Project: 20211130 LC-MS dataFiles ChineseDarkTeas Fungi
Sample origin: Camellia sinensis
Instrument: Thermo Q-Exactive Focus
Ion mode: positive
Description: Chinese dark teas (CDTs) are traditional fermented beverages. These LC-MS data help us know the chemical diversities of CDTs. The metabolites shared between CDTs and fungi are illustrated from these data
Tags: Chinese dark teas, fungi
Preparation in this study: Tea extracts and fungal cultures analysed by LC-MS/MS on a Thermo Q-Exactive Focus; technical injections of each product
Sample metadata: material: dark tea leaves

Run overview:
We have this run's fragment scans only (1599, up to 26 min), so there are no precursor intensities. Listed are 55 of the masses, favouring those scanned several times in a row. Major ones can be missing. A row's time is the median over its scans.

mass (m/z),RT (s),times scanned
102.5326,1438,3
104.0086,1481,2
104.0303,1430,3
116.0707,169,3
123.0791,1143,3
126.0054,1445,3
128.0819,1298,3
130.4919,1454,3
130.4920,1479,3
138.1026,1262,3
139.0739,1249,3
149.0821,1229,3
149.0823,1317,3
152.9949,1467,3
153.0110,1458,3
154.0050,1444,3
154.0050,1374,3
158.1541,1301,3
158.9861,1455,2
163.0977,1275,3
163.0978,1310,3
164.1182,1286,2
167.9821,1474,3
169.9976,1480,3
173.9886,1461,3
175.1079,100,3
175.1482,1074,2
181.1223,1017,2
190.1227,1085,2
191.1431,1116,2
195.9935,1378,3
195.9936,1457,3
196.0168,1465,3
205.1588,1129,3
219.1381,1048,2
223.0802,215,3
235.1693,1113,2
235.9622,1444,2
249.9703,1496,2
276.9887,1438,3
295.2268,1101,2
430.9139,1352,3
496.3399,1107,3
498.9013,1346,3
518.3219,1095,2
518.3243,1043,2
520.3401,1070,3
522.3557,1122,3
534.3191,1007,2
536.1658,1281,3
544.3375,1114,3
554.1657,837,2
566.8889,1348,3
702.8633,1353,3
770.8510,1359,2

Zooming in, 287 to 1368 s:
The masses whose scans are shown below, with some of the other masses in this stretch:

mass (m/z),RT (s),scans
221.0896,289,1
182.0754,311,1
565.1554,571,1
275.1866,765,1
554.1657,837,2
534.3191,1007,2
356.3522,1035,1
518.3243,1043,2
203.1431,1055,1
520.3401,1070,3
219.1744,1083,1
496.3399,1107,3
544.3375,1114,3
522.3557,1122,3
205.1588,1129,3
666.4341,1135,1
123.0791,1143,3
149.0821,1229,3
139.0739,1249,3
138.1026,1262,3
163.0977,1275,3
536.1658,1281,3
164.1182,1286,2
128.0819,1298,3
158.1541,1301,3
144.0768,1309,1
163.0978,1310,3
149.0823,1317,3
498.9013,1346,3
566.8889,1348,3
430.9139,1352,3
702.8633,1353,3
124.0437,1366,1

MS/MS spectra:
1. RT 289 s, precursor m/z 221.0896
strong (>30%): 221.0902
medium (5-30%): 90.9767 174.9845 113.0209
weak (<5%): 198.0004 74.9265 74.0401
Ion formula C9H14N2NaO3+; adduct and structure open. This ion alone may not settle the call.

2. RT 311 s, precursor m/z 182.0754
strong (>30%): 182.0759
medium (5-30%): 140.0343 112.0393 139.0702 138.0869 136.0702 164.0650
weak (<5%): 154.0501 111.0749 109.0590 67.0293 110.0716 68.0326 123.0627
Ion formula C7H9N4O2+; adduct and structure open. What was isolated is the M+1 isotope of that ion.

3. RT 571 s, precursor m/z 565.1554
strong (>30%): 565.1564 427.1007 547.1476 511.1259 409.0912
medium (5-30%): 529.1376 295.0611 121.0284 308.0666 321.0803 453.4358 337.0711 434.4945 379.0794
Ion formula C26H29O14+; adduct and structure open. A better scan would help confirm this.

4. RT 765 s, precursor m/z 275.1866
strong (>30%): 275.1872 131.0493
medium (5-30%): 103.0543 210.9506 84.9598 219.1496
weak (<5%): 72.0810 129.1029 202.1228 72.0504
C15H23N4O+; most likely C15H22N4O as [M+H]+. No structure assigned. A better scan would help confirm this. (p = 0.86).
Possible structures for C15H22N4O [M+H]+ (probability): CNC(=N)NCCCCNC(=O)C=Cc1ccccc1 (in silico) (0.17); none of these (0.83)
Annotated peaks: 72.0810 = C4H10N+; 103.0543 = C8H7+; 129.1029 = C6H13N2O+; 131.0493 = C9H7O+; 202.1228 = C13H16NO+ loss of C2H7N3; 219.1496 = C13H19N2O+ loss of C2H4N2; 275.1872 = precursor

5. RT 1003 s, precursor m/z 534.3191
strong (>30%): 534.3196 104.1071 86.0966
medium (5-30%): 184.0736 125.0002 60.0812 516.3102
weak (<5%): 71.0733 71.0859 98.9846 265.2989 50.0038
Likely the lipid PC 18:2 (C26H48NO8P, [M+H]+). (p = 0.75).
Annotated peaks: 60.0812 = C3H10N+; 71.0859 = C5H11+; 86.0966 = C5H12N+; 98.9846 = H4O4P+; 104.1071 = C5H14NO+; 125.0002 = C2H6O4P+; 184.0736 = C5H15NO4P+; 516.3102 = C26H47NO7P+ loss of H2O; 534.3196 = precursor

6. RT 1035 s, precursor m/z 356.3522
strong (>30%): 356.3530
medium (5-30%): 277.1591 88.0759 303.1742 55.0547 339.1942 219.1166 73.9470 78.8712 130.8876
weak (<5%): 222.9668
Small ions: 88.0759 C4H10NO+, 55.0547 C4H7+.

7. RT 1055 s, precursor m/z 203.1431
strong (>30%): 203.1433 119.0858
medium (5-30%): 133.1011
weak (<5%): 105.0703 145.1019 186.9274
C14H19O+; most likely C14H18O as [M+H]+. No structure assigned. (p = 0.88).
Possible structures for C14H18O [M+H]+ (probability): Jasminaldehyde, CCCCCC(C=O)=Cc1ccccc1 (0.39); 1,1,5,8-tetramethyl-3,4-dihydronaphthalen-2-one, Cc1ccc(C)c2c1CCC(=O)C2(C)C (0.04); none of these (0.57)
Annotated peaks: 105.0703 = C8H9+ loss of C6H10O; 119.0858 = C9H11+ loss of C5H8O; 133.1011 = C10H13+ loss of C4H6O; 145.1019 = C11H13+ loss of C3H6O; 203.1433 = precursor

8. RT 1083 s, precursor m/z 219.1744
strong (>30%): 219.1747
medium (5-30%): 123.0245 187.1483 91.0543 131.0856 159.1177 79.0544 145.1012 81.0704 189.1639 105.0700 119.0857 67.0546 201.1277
Ion formula C15H23O+; adduct and structure open. (p = 1.00).
Annotated peaks: 67.0546 = C5H7+; 79.0544 = C6H7+; 81.0704 = C6H9+; 91.0543 = C7H7+; 105.0700 = C8H9+; 119.0857 = C9H11+; 131.0856 = C10H11+ loss of C5H12O; 145.1012 = C11H13+ loss of C4H10O; 159.1177 = C12H15+ loss of C3H8O; 187.1483 = C14H19+ loss of CH4O; 189.1639 = C14H21+ loss of CH2O; 219.1747 = precursor

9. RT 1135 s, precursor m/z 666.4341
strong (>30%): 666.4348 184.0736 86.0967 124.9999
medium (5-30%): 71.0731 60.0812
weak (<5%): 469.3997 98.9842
Tentatively the lipid PC 25:1;O2 (C33H64NO10P, [M+H]+). (p = 0.70).
Annotated peaks: 60.0812 = C3H10N+; 86.0967 = C5H12N+; 124.9999 = C2H6O4P+; 184.0736 = C5H15NO4P+; 666.4348 = precursor

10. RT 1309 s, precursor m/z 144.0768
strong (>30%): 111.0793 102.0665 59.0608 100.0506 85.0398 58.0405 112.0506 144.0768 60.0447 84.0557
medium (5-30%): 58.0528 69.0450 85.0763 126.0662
Ion formula C5H10N3O2+; adduct and structure open. (p = 0.97).
Annotated peaks: 59.0608 = C2H7N2+ loss of C3H3NO2; 60.0447 = C2H6NO+ loss of C3H4N2O; 69.0450 = C3H5N2+ loss of C2H5NO2; 84.0557 = C3H6N3+ loss of C2H4O2; 85.0398 = C3H5N2O+ loss of C2H5NO; 85.0763 = C4H9N2+ loss of CHNO2; 100.0506 = C3H6N3O+ loss of C2H4O; 102.0665 = C3H8N3O+ loss of C2H2O; 112.0506 = C4H6N3O+ loss of CH4O; 126.0662 = C5H8N3O+ loss of H2O; 144.0768 = precursor

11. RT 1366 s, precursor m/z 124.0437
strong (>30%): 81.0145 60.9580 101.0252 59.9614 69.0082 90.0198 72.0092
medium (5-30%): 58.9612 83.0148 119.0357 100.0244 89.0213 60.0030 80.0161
Not annotated.

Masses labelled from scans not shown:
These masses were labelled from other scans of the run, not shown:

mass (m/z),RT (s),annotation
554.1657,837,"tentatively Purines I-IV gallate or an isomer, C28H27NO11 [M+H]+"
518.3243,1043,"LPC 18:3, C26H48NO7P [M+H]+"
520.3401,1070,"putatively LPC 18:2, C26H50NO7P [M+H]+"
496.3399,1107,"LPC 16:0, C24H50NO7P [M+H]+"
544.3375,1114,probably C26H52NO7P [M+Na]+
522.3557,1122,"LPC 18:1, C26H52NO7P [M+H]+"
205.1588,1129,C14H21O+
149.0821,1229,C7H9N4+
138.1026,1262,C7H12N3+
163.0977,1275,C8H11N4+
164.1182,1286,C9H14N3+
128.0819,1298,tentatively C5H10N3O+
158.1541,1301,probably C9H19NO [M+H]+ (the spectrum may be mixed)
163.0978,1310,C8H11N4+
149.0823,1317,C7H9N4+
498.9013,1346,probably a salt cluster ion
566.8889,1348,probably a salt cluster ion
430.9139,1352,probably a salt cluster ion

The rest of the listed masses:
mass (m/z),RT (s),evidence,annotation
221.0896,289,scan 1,probably C9H14N2NaO3+
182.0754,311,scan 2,perhaps an isotope peak of C7H9N4O2+
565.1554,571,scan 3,probably C26H29O14+
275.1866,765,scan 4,probably C15H22N4O [M+H]+
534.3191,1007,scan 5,"likely PC 18:2, C26H48NO8P [M+H]+"
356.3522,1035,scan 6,no label
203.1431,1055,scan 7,probably C14H18O [M+H]+
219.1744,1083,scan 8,C15H23O+
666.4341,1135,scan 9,"tentatively PC 25:1;O2, C33H64NO10P [M+H]+"
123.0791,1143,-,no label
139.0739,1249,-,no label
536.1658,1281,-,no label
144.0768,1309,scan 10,C5H10N3O2+
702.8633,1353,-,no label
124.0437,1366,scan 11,no label